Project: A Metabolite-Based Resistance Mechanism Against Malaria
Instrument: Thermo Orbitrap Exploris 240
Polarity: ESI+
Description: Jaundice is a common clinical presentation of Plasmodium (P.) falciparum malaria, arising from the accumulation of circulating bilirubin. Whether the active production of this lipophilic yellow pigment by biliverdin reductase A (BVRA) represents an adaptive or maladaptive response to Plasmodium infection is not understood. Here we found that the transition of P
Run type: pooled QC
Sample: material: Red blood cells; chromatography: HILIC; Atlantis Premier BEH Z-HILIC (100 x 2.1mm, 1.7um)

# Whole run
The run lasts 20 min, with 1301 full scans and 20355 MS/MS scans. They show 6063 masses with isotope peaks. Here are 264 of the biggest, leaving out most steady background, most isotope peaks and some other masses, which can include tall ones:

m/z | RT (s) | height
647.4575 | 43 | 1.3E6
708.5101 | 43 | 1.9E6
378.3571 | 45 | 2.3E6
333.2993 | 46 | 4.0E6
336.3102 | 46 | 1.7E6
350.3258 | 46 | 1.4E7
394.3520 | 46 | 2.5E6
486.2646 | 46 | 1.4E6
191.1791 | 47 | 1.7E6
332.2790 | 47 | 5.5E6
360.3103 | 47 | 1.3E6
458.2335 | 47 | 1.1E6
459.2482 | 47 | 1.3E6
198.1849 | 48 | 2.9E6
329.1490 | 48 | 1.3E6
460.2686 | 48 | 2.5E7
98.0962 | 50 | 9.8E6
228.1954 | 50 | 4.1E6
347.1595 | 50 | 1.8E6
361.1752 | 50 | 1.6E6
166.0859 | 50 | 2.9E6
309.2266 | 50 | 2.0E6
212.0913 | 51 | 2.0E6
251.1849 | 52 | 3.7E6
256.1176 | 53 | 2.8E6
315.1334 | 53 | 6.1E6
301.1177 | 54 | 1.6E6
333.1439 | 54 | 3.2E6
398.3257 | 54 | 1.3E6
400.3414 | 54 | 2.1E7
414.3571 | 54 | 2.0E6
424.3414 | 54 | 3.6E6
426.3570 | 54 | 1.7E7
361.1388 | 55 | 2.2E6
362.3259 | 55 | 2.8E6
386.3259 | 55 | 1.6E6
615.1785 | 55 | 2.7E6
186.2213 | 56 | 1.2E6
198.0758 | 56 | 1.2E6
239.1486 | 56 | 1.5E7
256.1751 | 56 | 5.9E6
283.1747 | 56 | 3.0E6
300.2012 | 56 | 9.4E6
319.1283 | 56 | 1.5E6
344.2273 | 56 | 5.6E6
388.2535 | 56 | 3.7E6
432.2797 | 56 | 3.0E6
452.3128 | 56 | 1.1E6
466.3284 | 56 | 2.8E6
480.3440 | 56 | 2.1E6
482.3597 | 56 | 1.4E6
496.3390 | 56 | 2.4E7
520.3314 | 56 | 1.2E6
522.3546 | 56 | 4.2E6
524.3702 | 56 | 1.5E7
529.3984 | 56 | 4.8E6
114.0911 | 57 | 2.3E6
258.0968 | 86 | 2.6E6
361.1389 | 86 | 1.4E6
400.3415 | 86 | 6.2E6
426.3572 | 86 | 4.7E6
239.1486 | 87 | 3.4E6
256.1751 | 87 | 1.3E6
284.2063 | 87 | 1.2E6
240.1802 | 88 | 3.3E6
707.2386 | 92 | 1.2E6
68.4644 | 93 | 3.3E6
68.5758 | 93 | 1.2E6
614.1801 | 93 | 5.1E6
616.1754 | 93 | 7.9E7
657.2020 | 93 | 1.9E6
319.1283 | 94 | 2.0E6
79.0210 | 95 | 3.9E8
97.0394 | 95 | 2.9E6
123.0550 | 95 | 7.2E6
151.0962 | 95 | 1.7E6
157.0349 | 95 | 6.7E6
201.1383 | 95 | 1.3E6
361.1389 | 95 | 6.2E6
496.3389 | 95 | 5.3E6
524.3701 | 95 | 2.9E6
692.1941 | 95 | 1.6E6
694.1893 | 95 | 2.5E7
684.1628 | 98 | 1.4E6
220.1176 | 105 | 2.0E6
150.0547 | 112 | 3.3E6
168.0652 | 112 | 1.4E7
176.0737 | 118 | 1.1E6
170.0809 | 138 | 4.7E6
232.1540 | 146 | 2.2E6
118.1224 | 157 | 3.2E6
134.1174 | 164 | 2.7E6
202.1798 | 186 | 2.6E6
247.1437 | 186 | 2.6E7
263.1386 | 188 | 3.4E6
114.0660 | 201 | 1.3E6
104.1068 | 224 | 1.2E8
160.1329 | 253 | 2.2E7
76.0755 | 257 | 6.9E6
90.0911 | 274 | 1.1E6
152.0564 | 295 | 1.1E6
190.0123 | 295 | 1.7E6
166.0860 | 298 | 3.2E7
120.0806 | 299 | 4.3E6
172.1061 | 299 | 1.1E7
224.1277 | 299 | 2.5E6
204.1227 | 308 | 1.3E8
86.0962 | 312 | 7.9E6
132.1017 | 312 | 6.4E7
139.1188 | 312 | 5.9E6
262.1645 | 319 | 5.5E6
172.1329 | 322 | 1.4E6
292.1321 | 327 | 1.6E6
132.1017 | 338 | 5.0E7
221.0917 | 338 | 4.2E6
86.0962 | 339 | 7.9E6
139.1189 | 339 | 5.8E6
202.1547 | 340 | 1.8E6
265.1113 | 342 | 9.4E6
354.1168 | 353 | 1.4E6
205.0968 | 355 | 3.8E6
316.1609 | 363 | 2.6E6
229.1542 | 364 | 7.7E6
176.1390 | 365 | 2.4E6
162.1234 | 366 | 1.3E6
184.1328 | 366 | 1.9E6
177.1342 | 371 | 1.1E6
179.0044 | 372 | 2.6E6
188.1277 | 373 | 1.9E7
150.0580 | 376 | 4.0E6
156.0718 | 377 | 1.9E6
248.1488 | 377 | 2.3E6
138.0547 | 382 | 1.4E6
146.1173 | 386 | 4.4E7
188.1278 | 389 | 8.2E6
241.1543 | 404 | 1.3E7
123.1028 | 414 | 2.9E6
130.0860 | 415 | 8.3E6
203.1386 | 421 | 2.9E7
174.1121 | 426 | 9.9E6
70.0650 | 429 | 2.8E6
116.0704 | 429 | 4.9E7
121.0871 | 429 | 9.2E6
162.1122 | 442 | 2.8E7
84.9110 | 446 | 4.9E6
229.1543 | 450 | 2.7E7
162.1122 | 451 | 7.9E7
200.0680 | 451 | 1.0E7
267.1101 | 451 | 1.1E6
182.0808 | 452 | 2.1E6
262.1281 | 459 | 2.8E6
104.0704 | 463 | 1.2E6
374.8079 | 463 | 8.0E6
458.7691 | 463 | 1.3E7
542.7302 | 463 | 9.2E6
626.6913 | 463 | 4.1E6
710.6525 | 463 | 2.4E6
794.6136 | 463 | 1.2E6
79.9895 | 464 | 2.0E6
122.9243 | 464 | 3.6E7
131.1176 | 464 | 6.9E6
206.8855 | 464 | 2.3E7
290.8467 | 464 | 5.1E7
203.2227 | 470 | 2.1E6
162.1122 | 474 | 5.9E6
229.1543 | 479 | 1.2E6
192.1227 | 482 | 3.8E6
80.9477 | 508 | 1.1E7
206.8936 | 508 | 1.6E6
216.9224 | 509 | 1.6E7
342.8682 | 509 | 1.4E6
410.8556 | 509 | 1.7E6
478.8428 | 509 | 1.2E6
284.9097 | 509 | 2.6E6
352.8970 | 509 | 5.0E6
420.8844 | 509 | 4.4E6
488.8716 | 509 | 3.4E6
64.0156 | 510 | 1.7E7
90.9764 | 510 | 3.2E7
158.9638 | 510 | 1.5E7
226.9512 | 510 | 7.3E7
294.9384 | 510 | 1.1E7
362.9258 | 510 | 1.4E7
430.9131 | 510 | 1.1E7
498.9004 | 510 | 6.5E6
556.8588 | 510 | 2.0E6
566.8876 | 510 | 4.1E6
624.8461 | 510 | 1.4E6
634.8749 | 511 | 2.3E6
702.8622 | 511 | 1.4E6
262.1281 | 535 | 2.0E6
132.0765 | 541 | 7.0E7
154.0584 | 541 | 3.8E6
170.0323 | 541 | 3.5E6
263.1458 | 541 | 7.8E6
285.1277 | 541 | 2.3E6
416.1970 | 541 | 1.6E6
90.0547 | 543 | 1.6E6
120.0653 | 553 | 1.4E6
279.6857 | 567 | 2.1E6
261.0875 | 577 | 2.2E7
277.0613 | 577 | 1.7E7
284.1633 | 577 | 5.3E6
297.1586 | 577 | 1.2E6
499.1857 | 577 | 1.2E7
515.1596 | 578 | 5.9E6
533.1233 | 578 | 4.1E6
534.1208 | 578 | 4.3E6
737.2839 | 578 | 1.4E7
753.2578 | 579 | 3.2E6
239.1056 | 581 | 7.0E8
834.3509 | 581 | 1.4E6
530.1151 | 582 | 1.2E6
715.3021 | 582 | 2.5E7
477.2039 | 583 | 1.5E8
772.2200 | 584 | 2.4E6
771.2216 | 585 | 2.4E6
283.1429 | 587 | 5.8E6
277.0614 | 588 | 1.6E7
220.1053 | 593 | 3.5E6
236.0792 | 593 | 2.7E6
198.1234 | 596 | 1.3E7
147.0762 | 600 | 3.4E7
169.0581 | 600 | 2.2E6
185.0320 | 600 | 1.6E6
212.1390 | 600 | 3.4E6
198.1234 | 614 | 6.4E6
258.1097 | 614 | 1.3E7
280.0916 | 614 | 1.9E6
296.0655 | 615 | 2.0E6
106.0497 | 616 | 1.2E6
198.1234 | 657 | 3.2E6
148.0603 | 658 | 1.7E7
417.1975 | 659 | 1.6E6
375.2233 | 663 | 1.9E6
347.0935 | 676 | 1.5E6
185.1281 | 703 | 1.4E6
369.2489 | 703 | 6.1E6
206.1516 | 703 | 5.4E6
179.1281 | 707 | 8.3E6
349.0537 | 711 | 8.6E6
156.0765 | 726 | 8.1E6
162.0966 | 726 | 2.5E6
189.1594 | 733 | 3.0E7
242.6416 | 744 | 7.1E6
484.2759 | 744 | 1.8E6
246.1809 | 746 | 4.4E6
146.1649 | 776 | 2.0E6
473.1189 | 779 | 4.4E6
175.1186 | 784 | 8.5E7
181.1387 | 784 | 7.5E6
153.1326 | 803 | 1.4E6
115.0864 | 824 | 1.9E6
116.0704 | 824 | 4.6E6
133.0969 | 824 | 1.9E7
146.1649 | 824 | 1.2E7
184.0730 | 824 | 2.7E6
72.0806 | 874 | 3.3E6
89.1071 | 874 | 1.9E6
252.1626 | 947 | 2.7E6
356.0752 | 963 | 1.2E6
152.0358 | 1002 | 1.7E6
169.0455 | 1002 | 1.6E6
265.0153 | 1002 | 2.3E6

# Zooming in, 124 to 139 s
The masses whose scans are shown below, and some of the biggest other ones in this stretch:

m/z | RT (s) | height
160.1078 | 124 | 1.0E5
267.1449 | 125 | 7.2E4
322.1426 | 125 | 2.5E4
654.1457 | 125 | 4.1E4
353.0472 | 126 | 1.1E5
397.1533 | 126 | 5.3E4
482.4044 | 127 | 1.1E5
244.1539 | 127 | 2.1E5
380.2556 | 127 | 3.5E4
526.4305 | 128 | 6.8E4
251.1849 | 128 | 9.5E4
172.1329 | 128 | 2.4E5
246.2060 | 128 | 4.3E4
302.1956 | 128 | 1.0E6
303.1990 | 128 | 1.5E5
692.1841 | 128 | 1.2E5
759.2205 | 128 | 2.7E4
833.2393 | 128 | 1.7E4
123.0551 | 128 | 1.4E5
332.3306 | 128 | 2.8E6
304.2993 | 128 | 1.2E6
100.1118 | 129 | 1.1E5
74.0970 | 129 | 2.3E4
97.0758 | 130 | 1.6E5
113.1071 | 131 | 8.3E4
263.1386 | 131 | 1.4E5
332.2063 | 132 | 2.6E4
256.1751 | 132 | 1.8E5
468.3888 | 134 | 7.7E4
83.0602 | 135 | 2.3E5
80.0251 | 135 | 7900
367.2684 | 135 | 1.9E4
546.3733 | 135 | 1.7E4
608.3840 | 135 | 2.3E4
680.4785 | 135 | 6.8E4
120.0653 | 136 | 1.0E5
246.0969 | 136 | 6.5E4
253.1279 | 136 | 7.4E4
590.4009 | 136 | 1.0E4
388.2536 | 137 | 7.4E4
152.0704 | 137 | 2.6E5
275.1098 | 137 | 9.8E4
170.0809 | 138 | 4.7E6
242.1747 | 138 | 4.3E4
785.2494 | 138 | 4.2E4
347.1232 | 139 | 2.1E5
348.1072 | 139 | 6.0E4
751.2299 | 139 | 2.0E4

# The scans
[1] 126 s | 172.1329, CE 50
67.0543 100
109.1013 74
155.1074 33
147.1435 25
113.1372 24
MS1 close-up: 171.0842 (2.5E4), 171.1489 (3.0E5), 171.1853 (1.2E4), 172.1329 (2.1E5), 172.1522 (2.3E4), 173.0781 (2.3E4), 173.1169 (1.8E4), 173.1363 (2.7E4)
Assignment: Ion formula C9H18NO2+; adduct and structure open. (p = 1.00).
Peak formulas, by exact mass: 67.0543 C5H7+; 109.1013 C8H13+ loss of CH5NO2; 155.1074 C9H15O2+ loss of NH3

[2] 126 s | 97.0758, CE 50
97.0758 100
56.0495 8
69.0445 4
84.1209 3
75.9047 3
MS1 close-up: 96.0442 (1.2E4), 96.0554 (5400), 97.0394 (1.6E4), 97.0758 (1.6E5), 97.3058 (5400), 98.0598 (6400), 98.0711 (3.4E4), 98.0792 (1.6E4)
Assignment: Ion formula C5H9N2+; adduct and structure open. May be an in-source fragment. (p = 0.99).
Peak formulas, by exact mass: 56.0495 C3H6N+ loss of C2H3N; 69.0445 C3H5N2+ loss of C2H4; 97.0758 C5H9N2+ precursor

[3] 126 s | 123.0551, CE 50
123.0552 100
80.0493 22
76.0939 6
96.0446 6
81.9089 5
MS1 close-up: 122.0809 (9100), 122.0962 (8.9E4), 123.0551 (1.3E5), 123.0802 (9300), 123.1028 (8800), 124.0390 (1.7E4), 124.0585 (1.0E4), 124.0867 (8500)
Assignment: Likely formula C6H6N2O ([M+H]+, ion C6H7N2O+). (p = 0.97).
Peak formulas, by exact mass: 80.0493 C5H6N+ loss of HNCO; 96.0446 C5H6NO+ loss of HCN; 123.0552 C6H7N2O+ precursor

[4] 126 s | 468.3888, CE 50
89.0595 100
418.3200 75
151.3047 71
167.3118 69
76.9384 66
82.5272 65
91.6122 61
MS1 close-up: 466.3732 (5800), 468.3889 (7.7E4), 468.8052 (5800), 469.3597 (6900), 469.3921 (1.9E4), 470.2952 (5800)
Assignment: Best ion formula, uncertain: C24H54NO7+. A better scan would help confirm this. Some main peaks are unassigned, so the spectrum may be mixed.

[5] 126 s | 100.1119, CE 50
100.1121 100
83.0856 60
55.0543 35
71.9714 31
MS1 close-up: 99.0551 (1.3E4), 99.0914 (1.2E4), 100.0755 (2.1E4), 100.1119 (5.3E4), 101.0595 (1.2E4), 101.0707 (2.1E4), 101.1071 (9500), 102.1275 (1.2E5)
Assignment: Ion formula C6H14N+; adduct and structure open. (p = 1.00).
Peak formulas, by exact mass: 55.0543 C4H7+ loss of C2H7N; 83.0856 C6H11+ loss of NH3; 100.1121 C6H14N+ precursor

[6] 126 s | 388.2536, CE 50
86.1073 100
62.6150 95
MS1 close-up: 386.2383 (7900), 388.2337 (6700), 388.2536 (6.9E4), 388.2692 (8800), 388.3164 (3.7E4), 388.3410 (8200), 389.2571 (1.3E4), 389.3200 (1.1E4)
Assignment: Best ion formula, uncertain: C16H38NO9+. A better scan would help confirm this. Some main peaks are unassigned, so the spectrum may be mixed.

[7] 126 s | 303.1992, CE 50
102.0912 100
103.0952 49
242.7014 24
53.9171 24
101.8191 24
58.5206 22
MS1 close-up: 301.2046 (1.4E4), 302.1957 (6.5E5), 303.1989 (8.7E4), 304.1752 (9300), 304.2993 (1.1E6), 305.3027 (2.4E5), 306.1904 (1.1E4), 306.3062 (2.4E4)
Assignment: Ion formula C15H28NO5+; adduct and structure open. The selected precursor is its M+1 isotope peak.

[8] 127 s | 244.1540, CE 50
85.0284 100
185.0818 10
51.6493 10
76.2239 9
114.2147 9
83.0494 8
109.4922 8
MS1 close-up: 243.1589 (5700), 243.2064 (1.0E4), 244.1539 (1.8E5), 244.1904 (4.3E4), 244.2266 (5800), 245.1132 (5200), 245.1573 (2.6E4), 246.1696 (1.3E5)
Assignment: Ion formula C12H22NO4+; adduct and structure open. (p = 1.00).
Peak formulas, by exact mass: 83.0494 C5H7O+; 85.0284 C4H5O2+

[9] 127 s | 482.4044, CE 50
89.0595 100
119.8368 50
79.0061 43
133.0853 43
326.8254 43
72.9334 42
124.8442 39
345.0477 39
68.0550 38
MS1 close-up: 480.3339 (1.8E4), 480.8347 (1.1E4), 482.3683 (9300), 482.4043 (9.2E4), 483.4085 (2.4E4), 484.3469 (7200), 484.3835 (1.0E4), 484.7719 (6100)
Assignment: Best ion formula, uncertain: C25H56NO7+. A better scan would help confirm this. Some main peaks are unassigned, so the spectrum may be mixed.

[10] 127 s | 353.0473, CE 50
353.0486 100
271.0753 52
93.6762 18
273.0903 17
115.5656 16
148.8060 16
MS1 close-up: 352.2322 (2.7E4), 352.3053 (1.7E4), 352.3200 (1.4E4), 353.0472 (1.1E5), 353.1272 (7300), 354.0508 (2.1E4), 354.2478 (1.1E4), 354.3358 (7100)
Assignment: Best ion formula, uncertain: C19H13O5S+. (p = 0.62).
Peak formulas, by exact mass: 271.0753 C19H11O2+ loss of H2O3S; 273.0903 C19H13O2+ loss of SO3; 353.0486 C19H13O5S+ precursor
Chance of each structure for C19H12O5S [M+H]+: 2-(3-oxoxanthen-9-yl)benzenesulfonic acid, O=c1ccc2c(-c3ccccc3S(=O)(=O)O)c3ccccc3oc-2c1, p=13%; O=S1(=O)OC2(c3ccccc3Oc3cc(O)ccc32)c2ccccc21 (in silico), p=11%; none of these, p=76%

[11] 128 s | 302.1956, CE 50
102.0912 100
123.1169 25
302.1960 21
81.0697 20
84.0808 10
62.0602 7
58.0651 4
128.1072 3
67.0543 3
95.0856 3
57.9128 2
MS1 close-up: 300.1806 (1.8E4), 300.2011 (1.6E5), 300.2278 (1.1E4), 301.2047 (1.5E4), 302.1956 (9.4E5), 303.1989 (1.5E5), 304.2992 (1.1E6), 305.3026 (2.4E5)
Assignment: Tentatively CC1(C)CC(OC(=O)CCC(=O)O)CC(C)(C)N1CCO (C15H27NO5, [M+H]+). (p = 0.64).
Peak formulas, by exact mass: 58.0651 C3H8N+; 62.0602 C2H8NO+; 81.0697 C6H9+; 84.0808 C5H10N+; 102.0912 C5H12NO+; 123.1169 C9H15+; 302.1960 C15H28NO5+ precursor
Chance of each structure for C15H27NO5 [M+H]+: CC1(C)CC(OC(=O)CCC(=O)O)CC(C)(C)N1CCO, p=64%; CC1(C)CC(O)CC(C)(C)N1CCOC(=O)CCC(=O)O, p=5%; CCON1C(C)(C)CC(OC(=O)CCC(=O)O)CC1(C)C, p=4%; CC(O)N1C(C)(C)CC(OC(=O)CCC(=O)O)CC1(C)C, p=3%; none of these, p=24%

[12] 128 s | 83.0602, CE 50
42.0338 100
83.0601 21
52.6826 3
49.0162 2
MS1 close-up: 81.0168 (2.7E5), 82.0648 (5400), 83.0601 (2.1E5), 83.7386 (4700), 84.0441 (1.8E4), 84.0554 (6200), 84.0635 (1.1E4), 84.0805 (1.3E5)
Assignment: Ion formula C4H7N2+; adduct and structure open. A better scan would help confirm this. (p = 0.98).
Peak formulas, by exact mass: 42.0338 C2H4N+ loss of C2H3N; 83.0601 C4H7N2+ precursor

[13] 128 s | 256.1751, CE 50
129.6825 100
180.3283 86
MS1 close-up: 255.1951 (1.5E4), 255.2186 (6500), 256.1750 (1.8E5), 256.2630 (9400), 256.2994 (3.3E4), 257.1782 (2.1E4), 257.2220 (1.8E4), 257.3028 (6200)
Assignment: Ion formula C10H26NO6+; adduct and structure open. This ion alone may not settle the call.

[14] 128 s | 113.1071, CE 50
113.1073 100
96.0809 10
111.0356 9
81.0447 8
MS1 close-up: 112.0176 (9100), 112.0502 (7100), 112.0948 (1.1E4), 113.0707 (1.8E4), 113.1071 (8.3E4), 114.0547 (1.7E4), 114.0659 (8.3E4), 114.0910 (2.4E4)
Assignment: Likely formula C6H12N2 ([M+H]+, ion C6H13N2+).

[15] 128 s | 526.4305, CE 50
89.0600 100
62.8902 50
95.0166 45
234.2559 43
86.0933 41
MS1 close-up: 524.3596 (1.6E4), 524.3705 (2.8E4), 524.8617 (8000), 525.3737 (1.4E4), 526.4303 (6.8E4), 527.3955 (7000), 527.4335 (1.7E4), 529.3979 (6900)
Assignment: Best ion formula, uncertain: C27H60NO8+. A better scan would help confirm this. Some main peaks are unassigned, so the spectrum may be mixed.

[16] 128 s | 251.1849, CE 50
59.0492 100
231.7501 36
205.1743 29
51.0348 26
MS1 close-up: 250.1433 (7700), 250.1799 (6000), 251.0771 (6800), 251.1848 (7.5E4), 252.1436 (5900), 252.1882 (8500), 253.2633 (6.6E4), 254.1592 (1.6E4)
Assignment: Best ion formula, uncertain: C12H27O5+. (p = 0.84).
Peak formulas, by exact mass: 59.0492 C3H7O+
Chance of each structure for C12H26O5 [M+H]+: Tetrapropylene glycol, CC(O)COC(C)COC(C)COC(C)CO, p=28%; CC(O)COC(C)COCC(C)OCC(C)O, p=3%; none of these, p=69%

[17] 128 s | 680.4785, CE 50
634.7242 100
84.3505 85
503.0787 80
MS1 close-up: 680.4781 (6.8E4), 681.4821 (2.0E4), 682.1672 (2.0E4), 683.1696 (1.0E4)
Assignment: Best ion formula, uncertain: C42H67NO4P+. This ion alone may not settle the call. Some main peaks are unassigned, so the spectrum may be mixed.

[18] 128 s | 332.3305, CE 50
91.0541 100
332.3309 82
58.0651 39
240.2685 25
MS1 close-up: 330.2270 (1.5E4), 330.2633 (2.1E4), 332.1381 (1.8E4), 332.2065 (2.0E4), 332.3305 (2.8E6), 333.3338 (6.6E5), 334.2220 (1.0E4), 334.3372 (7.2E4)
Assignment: Benzyl-dimethyl-tetradecylammonium, CCCCCCCCCCCCCC[N+](C)(C)Cc1ccccc1 or a close isomer (C23H42N, [M]+). (p = 0.97). Likely class: Benzene and substituted derivatives.
Peak formulas, by exact mass: 58.0651 C3H8N+; 91.0541 C7H7+; 240.2685 C16H34N+ loss of C7H8; 332.3309 C23H42N+ precursor

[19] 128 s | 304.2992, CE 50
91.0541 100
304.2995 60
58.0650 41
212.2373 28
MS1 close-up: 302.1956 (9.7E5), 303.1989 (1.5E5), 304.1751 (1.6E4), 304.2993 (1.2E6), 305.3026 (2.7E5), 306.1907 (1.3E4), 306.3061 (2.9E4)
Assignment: Benzododecinium, CCCCCCCCCCCC[N+](C)(C)Cc1ccccc1 or a close isomer (C21H38N, [M]+). (p = 0.97).
Peak formulas, by exact mass: 58.0650 C3H8N+; 91.0541 C7H7+; 212.2373 C14H30N+ loss of C7H8; 304.2995 C21H38N+ precursor

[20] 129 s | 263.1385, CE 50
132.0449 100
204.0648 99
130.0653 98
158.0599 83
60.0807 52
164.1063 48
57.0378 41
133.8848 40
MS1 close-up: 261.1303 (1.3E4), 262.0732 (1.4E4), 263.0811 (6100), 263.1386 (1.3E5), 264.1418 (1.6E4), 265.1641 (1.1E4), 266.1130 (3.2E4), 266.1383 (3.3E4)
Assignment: Ion formula C14H19N2O3+; adduct and structure open. (p = 1.00).
Peak formulas, by exact mass: 60.0807 C3H10N+; 130.0653 C9H8N+; 132.0449 C8H6NO+; 158.0599 C10H8NO+; 164.1063 C10H14NO+ loss of C4H5NO2; 204.0648 C11H10NO3+ loss of C3H9N

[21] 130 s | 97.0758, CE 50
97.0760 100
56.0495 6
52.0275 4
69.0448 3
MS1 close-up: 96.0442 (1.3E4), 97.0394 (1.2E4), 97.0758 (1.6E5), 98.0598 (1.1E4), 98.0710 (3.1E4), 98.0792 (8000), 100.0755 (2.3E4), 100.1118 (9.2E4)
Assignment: Ion formula C5H9N2+; adduct and structure open. (p = 0.99).
Peak formulas, by exact mass: 56.0495 C3H6N+ loss of C2H3N; 69.0448 C3H5N2+ loss of C2H4; 97.0760 C5H9N2+ precursor

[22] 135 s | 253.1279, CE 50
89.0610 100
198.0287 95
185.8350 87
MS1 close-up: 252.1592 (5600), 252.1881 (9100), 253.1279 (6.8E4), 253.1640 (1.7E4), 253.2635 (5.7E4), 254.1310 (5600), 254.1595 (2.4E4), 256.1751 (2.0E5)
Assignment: Ion formula C10H21O7+; adduct and structure open. A better scan would help confirm this. The spectrum may be mixed.

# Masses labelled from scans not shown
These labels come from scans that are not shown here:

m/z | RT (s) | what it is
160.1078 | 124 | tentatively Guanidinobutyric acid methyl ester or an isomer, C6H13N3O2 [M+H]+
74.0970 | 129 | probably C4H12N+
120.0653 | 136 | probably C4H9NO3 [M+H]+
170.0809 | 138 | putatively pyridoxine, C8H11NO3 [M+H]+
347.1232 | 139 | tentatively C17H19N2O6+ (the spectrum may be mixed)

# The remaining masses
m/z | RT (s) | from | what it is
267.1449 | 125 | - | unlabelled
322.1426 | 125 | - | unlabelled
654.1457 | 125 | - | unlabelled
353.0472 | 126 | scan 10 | tentatively C19H13O5S+
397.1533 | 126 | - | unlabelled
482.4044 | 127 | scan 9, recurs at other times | tentatively C25H56NO7+ (the spectrum may be mixed) (perhaps background, or a peak's tail)
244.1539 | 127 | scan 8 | C12H22NO4+
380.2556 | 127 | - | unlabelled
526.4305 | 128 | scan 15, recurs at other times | tentatively C27H60NO8+ (the spectrum may be mixed) (perhaps background, or a peak's tail)
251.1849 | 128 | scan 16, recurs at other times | tentatively C12H27O5+ (perhaps background, or a peak's tail)
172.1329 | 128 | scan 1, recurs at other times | C9H18NO2+ (perhaps background, or a peak's tail)
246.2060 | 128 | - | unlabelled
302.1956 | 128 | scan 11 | tentatively CC1(C)CC(OC(=O)CCC(=O)O)CC(C)(C)N1CCO, C15H27NO5 [M+H]+, usually a lab contaminant
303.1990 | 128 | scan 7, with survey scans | probably an isotope peak of 302.1956
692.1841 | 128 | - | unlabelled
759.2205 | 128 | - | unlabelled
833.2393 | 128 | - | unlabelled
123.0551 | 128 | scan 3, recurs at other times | probably C6H6N2O [M+H]+ (perhaps background, or a peak's tail)
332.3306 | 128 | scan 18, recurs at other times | Benzyl-dimethyl-tetradecylammonium or an isomer, C23H42N [M]+, usually a lab contaminant (perhaps background, or a peak's tail)
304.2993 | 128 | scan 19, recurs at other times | Benzododecinium or an isomer, C21H38N [M]+, usually a lab contaminant (perhaps background, or a peak's tail)
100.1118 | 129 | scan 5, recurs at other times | C6H14N+ (perhaps background, or a peak's tail)
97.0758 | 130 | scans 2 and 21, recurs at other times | C5H9N2+ (perhaps background, or a peak's tail)
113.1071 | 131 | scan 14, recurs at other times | probably C6H12N2 [M+H]+ (perhaps background, or a peak's tail)
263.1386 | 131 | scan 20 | C14H19N2O3+
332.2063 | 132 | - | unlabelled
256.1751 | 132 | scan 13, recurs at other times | probably C10H26NO6+ (perhaps background, or a peak's tail)
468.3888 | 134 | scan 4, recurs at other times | tentatively C24H54NO7+ (the spectrum may be mixed) (perhaps background, or a peak's tail)
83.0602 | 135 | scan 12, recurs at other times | probably C4H7N2+ (perhaps background, or a peak's tail)
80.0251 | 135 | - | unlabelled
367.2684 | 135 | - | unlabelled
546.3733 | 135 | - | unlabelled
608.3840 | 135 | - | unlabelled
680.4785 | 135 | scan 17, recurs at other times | tentatively C42H67NO4P+ (the spectrum may be mixed) (perhaps background, or a peak's tail)
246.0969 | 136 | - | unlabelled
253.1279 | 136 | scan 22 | probably C10H21O7+ (the spectrum may be mixed)
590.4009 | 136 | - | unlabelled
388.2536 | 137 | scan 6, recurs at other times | tentatively C16H38NO9+ (the spectrum may be mixed) (perhaps background, or a peak's tail)
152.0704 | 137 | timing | probably [M+H-H2O]+ of the molecule that gives 170.0809 (putatively pyridoxine)
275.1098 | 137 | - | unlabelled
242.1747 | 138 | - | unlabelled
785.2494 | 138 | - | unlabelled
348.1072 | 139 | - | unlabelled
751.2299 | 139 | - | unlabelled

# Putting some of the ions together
- At 138 s, 2 masses probably come from one molecule, putatively pyridoxine (C8H11NO3): 170.0809 [M+H]+ and 152.0704 [M+H-H2O]+.